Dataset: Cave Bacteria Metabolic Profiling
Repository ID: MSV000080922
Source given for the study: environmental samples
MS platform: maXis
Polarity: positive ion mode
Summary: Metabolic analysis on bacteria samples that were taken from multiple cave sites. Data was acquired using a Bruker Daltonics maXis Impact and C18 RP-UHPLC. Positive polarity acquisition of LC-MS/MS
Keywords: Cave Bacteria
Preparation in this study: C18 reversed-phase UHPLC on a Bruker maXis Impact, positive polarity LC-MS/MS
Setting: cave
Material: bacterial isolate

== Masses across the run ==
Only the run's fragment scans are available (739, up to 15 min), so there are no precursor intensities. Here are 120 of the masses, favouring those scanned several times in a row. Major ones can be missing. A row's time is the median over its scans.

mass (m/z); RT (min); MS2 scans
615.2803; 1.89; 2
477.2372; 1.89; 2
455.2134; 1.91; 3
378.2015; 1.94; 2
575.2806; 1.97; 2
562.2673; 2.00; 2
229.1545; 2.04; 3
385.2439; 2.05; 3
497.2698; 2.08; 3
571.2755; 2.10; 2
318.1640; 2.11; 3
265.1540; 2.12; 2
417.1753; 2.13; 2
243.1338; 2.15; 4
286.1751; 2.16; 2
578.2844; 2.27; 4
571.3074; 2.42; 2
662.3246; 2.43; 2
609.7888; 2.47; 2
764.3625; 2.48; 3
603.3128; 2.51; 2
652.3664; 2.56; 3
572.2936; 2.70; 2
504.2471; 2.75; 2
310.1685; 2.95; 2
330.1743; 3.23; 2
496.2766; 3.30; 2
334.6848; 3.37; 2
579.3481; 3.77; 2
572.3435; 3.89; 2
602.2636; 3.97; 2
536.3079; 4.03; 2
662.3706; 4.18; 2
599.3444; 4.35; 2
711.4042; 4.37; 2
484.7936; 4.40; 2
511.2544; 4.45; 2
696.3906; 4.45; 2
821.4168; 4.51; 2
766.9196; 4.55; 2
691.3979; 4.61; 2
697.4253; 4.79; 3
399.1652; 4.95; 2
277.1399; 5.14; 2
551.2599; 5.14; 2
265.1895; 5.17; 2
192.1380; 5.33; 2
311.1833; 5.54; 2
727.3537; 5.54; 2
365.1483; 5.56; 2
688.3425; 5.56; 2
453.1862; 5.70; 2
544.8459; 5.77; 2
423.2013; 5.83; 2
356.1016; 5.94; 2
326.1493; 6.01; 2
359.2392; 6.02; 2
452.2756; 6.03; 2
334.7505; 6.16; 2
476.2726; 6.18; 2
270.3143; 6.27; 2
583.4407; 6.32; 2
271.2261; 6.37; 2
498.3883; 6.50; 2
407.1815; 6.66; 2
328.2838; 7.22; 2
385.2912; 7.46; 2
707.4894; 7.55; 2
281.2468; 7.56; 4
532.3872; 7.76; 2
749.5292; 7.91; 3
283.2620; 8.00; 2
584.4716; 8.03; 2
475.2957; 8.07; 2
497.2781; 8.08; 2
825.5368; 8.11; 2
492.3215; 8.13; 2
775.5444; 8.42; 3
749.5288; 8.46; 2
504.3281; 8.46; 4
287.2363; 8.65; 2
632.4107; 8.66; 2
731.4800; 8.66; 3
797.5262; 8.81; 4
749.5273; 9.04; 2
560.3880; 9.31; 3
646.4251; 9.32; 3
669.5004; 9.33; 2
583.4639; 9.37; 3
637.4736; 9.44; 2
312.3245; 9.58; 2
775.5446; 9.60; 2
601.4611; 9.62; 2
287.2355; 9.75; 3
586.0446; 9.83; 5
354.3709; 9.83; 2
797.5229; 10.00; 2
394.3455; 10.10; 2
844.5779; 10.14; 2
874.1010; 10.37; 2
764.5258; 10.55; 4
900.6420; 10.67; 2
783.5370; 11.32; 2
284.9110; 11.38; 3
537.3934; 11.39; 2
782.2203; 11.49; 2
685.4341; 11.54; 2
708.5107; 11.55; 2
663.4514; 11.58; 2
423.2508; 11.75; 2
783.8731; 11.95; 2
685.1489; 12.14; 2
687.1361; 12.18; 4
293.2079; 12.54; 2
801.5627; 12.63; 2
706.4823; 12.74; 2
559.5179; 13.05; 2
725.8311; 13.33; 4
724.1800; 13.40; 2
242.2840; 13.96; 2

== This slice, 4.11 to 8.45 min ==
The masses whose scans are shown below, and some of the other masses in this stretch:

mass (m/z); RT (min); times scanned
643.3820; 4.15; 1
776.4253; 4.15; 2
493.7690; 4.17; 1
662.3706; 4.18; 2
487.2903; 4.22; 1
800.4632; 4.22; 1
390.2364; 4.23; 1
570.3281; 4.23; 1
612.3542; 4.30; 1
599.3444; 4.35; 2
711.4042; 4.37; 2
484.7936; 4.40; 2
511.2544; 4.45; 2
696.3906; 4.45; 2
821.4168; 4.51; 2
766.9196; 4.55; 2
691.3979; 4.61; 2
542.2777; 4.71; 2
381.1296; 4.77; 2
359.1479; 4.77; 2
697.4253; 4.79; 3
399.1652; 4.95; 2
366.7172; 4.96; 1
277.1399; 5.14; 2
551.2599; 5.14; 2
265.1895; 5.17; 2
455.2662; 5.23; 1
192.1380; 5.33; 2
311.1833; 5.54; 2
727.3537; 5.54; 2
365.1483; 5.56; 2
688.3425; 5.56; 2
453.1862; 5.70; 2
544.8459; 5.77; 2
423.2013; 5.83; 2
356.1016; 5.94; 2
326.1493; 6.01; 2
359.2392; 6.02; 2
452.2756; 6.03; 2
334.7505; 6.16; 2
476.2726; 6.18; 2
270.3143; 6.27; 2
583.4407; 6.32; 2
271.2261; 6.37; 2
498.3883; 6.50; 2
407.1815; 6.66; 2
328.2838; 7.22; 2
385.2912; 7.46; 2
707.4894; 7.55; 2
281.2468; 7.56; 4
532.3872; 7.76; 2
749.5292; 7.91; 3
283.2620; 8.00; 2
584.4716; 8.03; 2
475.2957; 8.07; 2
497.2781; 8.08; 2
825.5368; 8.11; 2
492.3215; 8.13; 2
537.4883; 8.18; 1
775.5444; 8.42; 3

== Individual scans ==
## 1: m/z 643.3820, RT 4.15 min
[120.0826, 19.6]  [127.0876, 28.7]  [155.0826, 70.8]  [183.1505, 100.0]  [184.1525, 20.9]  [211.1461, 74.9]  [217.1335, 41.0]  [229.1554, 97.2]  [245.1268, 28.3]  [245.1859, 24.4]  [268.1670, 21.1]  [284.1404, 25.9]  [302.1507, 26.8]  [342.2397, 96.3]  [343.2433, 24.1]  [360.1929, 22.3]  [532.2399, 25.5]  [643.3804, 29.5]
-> Ion C33H51N6O7+, likely [M+H]+ of C33H50N6O7; structure open. Class: Polypeptides.
Peaks: m/z 120.0826 C8H10N+; m/z 127.0876 C6H11N2O+; m/z 155.0826 C7H11N2O2+; m/z 183.1505 C10H19N2O+; m/z 217.1335 C13H17N2O+; m/z 229.1554 C11H21N2O3+; m/z 245.1859 C12H25N2O3+; m/z 643.3804 C33H51N6O7+ precursor
Structure candidates for C33H50N6O7 [M+H]+, most likely first: CCC(C)C(NC(=O)C1CCCN1C(=O)C(Cc1ccccc1)NC(=O)C1CCCN1C(=O)CN)C(=O)NC(CC(C)C)C(=O)O: 0.14; CCC(C)C(NC(=O)C(NC(=O)C1CCCN1C(=O)C(Cc1ccccc1)NC(=O)C1CCCN1C(=O)CN)C(C)CC)C(=O)O: 0.09; CC(C)CC(NC(=O)C(CC(C)C)NC(=O)C1CCCN1C(=O)C(Cc1ccccc1)NC(=O)C1CCCN1C(=O)CN)C(=O)O (in silico): 0.04; something else: 0.73

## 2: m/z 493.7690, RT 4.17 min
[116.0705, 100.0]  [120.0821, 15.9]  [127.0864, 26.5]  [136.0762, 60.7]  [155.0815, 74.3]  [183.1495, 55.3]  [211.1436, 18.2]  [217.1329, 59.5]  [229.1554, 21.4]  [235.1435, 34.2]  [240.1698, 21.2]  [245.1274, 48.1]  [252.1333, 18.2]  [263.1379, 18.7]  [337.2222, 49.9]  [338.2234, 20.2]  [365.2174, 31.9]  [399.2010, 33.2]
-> By mass alone: 116.0705 C5H10NO2+.

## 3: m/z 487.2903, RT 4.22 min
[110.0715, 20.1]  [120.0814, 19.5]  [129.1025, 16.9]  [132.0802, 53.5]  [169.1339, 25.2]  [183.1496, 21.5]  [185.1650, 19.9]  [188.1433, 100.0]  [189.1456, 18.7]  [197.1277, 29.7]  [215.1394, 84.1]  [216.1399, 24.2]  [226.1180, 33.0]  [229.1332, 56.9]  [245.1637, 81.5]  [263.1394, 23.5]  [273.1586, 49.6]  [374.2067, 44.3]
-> Ion C26H39N4O5+, likely [M+H]+ of C26H38N4O5; structure open.
Peaks: m/z 110.0715 C5H8N3+; m/z 120.0814 C8H10N+; m/z 129.1025 C6H13N2O+; m/z 132.0802 C9H10N+; m/z 169.1339 C9H17N2O+; m/z 183.1496 C10H19N2O+; m/z 185.1650 C10H21N2O+; m/z 188.1433 C13H18N+; m/z 197.1277 C10H17N2O2+; m/z 215.1394 C10H19N2O3+; m/z 226.1180 C10H16N3O3+; m/z 229.1332 C14H17N2O+; m/z 263.1394 C14H19N2O3+; m/z 374.2067 C20H28N3O4+

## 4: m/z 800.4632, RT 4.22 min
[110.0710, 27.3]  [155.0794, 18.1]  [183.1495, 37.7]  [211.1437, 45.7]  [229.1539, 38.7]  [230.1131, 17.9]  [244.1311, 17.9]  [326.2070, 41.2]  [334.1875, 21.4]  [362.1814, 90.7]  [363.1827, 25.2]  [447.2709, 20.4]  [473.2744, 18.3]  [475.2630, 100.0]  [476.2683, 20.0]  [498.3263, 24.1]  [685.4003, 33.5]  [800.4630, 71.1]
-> Best ion formula, uncertain: C39H62N9O9+.
Peaks: m/z 110.0710 C5H8N3+; m/z 183.1495 C10H19N2O+; m/z 800.4630 C39H62N9O9+ precursor

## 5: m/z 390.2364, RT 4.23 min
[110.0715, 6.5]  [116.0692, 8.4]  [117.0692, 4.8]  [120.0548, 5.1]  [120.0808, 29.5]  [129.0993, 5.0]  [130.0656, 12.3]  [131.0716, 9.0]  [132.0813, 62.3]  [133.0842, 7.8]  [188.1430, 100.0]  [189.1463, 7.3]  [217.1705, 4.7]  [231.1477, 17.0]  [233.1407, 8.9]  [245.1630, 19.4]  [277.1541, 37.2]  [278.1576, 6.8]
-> Best ion formula, uncertain: C21H32N3O4+.
Peaks: m/z 110.0715 C5H8N3+; m/z 116.0692 C5H10NO2+; m/z 117.0692 C9H9+; m/z 120.0548 C6H6N3+; m/z 120.0808 C8H10N+; m/z 130.0656 C9H8N+; m/z 131.0716 C6H11O3+; m/z 132.0813 C9H10N+; m/z 188.1430 C13H18N+; m/z 217.1705 C14H21N2+; m/z 231.1477 C14H19N2O+; m/z 245.1630 C15H21N2O+; m/z 277.1541 C15H21N2O3+

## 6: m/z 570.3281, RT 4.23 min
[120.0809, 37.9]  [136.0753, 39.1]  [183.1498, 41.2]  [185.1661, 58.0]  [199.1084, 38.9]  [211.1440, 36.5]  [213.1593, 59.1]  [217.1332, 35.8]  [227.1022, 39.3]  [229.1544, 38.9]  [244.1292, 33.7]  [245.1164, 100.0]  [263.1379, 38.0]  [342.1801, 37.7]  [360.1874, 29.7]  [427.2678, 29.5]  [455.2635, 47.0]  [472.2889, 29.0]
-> Ion C30H44N5O6+, likely [M+H]+ of C30H43N5O6; structure open. Class: Polypeptides. A better scan would help confirm this.
Peaks: m/z 120.0809 C8H10N+; m/z 136.0753 C8H10NO+; m/z 183.1498 C10H19N2O+; m/z 185.1661 C10H21N2O+; m/z 199.1084 C9H15N2O3+; m/z 211.1440 C11H19N2O2+; m/z 213.1593 C11H21N2O2+; m/z 217.1332 C13H17N2O+; m/z 227.1022 C10H15N2O4+; m/z 229.1544 C11H21N2O3+; m/z 244.1292 C10H18N3O4+; m/z 245.1164 C15H17O3+; m/z 360.1874 C14H26N5O6+; m/z 455.2635 C25H35N4O4+; m/z 472.2889 C25H38N5O4+

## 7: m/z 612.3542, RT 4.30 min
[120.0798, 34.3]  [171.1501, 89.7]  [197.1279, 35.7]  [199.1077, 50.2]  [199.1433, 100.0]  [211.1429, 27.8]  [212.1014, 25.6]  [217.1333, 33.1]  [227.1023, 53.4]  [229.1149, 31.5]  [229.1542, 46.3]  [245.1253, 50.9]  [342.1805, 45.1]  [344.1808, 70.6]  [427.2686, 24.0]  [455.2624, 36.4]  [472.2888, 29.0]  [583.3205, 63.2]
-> Unassigned.

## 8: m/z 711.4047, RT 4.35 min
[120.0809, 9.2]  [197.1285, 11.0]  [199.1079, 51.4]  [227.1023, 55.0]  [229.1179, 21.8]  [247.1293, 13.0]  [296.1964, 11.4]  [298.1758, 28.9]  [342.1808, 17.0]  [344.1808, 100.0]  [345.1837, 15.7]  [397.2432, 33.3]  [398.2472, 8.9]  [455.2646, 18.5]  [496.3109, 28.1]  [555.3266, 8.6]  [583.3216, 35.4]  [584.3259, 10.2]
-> Unassigned.

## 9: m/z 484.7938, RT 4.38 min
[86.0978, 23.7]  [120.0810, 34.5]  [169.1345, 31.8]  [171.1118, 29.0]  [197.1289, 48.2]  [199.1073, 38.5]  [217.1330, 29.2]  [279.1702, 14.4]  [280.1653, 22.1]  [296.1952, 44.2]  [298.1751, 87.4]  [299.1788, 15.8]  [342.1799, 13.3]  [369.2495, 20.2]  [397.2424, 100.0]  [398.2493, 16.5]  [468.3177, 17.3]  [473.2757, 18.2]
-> By mass alone: 86.0978 C5H12N+.

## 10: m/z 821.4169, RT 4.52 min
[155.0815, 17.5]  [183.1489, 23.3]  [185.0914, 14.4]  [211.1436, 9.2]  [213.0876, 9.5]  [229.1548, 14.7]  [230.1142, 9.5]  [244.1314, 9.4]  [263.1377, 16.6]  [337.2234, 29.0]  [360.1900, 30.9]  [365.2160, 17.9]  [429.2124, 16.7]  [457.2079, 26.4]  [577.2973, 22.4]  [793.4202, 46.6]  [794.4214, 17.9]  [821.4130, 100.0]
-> Ion C41H57N8O10+, likely [M+H]+ of C41H56N8O10; structure open.
Peaks: m/z 155.0815 C7H11N2O2+; m/z 183.1489 C10H19N2O+; m/z 793.4202 C40H57N8O9+; m/z 821.4130 C41H57N8O10+ precursor

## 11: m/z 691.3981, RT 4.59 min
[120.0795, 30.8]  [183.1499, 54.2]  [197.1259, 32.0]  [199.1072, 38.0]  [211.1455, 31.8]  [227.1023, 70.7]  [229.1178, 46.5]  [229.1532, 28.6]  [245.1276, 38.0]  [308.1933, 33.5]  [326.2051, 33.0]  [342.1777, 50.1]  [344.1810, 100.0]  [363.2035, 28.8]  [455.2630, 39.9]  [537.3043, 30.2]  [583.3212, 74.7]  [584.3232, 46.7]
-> Unknown.

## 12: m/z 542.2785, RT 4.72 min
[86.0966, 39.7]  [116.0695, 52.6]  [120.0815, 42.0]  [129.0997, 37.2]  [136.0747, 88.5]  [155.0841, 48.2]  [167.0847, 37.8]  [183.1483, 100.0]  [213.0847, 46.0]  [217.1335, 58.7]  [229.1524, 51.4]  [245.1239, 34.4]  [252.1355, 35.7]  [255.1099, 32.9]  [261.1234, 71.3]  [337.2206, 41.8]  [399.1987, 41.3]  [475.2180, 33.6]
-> By mass alone: 116.0695 C5H10NO2+, 86.0966 C5H12N+.

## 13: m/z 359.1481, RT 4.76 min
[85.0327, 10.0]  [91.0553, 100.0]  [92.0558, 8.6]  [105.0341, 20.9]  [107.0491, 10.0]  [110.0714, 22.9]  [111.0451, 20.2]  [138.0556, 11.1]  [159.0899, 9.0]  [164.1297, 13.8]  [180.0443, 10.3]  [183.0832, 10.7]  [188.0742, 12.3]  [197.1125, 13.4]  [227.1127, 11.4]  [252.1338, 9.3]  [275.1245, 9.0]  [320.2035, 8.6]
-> Ion C20H23O6+, likely [M+H]+ of C20H22O6; structure open. A better scan would help confirm this.
Peaks: m/z 91.0553 C7H7+; m/z 105.0341 C7H5O+; m/z 107.0491 C7H7O+; m/z 111.0451 C6H7O2+
Structure candidates for C20H22O6 [M+H]+, most likely first: OCC1OC(c2ccccc2)OC2C(CO)OC(c3ccccc3)OC12: 0.29; OCC(O)C1OC(c2ccccc2)OC2COC(c3ccccc3)OC21: 0.22; OC1C(OCc2ccccc2)OC2COC(c3ccccc3)OC2C1O: 0.03; something else: 0.46

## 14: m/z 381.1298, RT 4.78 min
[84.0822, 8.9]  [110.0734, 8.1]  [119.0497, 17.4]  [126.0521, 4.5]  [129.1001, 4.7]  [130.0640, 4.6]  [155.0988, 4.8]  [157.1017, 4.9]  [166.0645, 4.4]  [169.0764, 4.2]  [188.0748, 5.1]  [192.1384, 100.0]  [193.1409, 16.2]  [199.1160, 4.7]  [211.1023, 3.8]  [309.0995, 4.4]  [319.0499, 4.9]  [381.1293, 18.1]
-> Appears at about the same time as scan 13, and the two masses fit one molecule, C20H22O6, as [M+H]+ there and [M+Na]+ here. That would make the ion C20H22NaO6+.

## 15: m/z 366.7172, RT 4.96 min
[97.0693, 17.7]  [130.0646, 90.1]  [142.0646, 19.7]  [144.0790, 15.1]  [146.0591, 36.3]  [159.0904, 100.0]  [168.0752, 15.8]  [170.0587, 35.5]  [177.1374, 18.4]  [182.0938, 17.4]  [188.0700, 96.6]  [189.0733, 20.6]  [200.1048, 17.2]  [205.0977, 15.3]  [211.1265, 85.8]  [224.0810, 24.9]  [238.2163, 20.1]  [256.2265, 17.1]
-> Not annotated.

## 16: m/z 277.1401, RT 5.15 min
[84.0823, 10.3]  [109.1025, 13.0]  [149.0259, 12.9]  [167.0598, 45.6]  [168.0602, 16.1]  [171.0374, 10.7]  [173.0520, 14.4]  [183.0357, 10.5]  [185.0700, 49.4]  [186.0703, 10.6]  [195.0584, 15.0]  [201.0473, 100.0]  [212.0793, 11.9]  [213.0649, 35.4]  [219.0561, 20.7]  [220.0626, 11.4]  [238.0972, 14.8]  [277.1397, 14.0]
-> By mass alone: 109.1025 C8H13+, 84.0823 C5H10N+.

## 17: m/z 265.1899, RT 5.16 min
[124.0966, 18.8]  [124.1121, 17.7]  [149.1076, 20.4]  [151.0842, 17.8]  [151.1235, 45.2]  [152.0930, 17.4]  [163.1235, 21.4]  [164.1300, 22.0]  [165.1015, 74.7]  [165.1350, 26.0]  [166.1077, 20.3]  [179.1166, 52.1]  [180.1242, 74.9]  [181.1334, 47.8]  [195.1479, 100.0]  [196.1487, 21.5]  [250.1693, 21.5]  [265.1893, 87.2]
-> Best ion formula, uncertain: C15H25N2O2+.
Peaks: m/z 124.1121 C8H14N+; m/z 149.1076 C9H13N2+; m/z 151.1235 C9H15N2+; m/z 163.1235 C10H15N2+; m/z 165.1015 C9H13N2O+; m/z 179.1166 C10H15N2O+; m/z 181.1334 C10H17N2O+; m/z 195.1479 C11H19N2O+; m/z 265.1893 C15H25N2O2+ precursor

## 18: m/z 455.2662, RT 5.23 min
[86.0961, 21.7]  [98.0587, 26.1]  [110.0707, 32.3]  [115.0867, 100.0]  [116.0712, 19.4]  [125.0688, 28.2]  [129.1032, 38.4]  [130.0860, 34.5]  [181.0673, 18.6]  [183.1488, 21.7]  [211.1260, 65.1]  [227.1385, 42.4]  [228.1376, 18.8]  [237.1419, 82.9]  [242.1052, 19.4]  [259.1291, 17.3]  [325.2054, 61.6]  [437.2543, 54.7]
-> Losses from the precursor: H2O to 437.2543. By mass alone: 116.0712 C5H10NO2+, 115.0867 C5H11N2O+, 86.0961 C5H12N+.

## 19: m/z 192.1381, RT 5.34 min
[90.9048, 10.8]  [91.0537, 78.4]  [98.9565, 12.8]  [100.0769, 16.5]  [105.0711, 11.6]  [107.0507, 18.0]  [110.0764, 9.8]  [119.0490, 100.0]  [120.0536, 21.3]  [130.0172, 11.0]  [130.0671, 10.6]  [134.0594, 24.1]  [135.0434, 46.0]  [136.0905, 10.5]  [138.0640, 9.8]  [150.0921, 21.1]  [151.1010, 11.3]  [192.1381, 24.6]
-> Tentatively DEET, CCN(CC)C(=O)c1cccc(C)c1 or a related isomer (C12H17NO, [M+H]+).
Peaks: m/z 91.0537 C7H7+; m/z 100.0769 C5H10NO+; m/z 105.0711 C8H9+; m/z 107.0507 C7H7O+; m/z 119.0490 C8H7O+; m/z 130.0671 C9H8N+; m/z 134.0594 C8H8NO+; m/z 150.0921 C9H12NO+; m/z 192.1381 C12H18NO+ precursor
Structure candidates for C12H17NO [M+H]+, most likely first: DEET, CCN(CC)C(=O)c1cccc(C)c1: 0.34; something else: 0.66

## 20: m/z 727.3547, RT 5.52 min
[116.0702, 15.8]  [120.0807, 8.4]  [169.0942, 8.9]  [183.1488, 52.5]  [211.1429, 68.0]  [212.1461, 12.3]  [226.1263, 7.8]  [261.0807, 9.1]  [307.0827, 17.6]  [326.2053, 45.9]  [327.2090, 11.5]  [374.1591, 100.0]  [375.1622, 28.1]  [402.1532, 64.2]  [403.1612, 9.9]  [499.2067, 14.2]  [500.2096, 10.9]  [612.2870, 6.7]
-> By mass alone: 116.0702 C5H10NO2+.

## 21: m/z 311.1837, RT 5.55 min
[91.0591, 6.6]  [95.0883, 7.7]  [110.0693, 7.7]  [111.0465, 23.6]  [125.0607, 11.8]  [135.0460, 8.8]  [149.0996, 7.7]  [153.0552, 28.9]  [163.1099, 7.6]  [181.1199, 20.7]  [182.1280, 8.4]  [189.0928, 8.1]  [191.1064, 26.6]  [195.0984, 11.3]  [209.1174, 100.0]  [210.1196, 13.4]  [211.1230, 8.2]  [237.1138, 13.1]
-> Best ion formula, uncertain: C17H27O5+. A better scan would help confirm this.
Peaks: m/z 125.0607 C7H9O2+; m/z 135.0460 C8H7O2+; m/z 153.0552 C8H9O3+; m/z 191.1064 C12H15O2+; m/z 209.1174 C12H17O3+; m/z 237.1138 C13H17O4+

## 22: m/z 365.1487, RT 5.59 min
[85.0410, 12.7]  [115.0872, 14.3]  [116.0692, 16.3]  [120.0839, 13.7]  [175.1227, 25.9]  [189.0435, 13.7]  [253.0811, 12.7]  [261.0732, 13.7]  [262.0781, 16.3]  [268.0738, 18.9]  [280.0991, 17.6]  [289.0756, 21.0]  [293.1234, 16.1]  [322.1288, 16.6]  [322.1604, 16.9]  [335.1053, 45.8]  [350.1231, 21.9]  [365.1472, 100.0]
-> By mass alone: 116.0692 C5H10NO2+, 115.0872 C5H11N2O+, 85.0410 C3H5N2O+.

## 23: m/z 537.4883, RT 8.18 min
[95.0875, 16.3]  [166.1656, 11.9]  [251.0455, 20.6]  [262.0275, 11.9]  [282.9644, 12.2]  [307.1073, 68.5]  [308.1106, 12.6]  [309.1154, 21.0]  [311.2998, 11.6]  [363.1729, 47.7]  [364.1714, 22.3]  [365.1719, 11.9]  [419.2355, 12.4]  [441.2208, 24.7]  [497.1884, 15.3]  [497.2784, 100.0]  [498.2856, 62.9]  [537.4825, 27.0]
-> Best ion formula, uncertain: C34H65O4+. A better scan would help confirm this. Much of the strong signal is not assigned to this ion.

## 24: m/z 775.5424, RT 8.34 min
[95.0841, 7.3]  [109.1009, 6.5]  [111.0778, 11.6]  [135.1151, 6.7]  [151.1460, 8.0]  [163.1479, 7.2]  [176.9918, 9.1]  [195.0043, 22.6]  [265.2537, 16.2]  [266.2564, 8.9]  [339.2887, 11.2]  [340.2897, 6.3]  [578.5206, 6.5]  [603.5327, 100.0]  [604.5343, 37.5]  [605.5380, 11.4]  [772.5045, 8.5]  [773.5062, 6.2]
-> Best ion formula, uncertain: C42H80O10P+.
Peaks: m/z 95.0841 C7H11+; m/z 109.1009 C8H13+; m/z 135.1151 C10H15+; m/z 163.1479 C12H19+; m/z 195.0043 C5H8O6P+; m/z 265.2537 C18H33O+; m/z 339.2887 C21H39O3+

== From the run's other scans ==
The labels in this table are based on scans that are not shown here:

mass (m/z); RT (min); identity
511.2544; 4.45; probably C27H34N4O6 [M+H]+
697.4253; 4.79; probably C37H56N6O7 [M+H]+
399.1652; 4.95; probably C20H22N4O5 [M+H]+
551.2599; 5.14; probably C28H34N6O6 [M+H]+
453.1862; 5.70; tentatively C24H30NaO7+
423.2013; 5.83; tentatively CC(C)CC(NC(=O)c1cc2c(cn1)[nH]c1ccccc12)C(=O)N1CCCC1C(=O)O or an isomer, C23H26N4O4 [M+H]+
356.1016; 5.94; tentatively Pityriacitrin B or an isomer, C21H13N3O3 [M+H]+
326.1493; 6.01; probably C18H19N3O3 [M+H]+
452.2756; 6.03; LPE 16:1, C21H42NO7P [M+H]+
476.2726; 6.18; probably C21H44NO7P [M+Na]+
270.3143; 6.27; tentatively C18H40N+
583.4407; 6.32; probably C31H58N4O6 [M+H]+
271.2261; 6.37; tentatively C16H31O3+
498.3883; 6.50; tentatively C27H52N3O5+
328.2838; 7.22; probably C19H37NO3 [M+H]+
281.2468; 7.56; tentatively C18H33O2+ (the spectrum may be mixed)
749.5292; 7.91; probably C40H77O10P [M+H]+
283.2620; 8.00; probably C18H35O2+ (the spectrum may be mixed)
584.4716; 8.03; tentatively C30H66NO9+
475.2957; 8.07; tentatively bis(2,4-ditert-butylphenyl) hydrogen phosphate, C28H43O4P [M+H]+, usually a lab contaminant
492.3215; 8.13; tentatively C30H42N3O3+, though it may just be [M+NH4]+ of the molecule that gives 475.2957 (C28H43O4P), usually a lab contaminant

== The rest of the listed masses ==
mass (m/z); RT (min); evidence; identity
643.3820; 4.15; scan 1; probably C33H50N6O7 [M+H]+
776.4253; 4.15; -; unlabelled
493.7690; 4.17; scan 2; unlabelled
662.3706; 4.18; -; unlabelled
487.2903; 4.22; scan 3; probably C26H38N4O5 [M+H]+
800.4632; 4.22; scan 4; tentatively C39H62N9O9+
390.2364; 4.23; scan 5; tentatively C21H32N3O4+
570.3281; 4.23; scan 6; probably C30H43N5O6 [M+H]+
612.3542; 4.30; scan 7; unlabelled
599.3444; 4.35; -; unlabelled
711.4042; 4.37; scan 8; unlabelled
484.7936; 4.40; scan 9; unlabelled
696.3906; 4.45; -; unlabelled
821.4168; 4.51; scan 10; probably C41H56N8O10 [M+H]+
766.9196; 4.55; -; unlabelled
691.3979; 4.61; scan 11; unlabelled
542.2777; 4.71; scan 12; unlabelled
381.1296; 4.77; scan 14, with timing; probably [M+Na]+ of the molecule that gives 359.1479 (C20H22O6)
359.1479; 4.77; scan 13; probably C20H22O6 [M+H]+
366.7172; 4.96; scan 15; unlabelled
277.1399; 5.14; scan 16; unlabelled
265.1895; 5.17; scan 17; tentatively C15H25N2O2+
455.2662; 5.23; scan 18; unlabelled
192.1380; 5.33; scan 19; tentatively DEET or an isomer, C12H17NO [M+H]+
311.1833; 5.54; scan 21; tentatively C17H27O5+
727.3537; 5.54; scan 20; unlabelled
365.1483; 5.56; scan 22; unlabelled
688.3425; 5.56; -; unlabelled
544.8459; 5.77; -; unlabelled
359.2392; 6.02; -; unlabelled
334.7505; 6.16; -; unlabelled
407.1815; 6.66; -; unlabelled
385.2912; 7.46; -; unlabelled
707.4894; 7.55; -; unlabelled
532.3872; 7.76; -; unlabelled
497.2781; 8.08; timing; probably [M+Na]+ of the molecule that gives 475.2957 (C28H43O4P), usually a lab contaminant
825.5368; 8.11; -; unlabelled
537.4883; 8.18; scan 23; tentatively C34H65O4+ (the spectrum may be mixed)
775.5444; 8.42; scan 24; tentatively C42H80O10P+

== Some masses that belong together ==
- At 4.77 min, 2 masses probably come from one molecule, C20H22O6: 359.1479 [M+H]+ and 381.1296 [M+Na]+.
- At 8.07 min, 2 masses probably come from one molecule, tentatively bis(2,4-ditert-butylphenyl) hydrogen phosphate (C28H43O4P), usually a lab contaminant: 475.2957 [M+H]+ and 497.2781 [M+Na]+.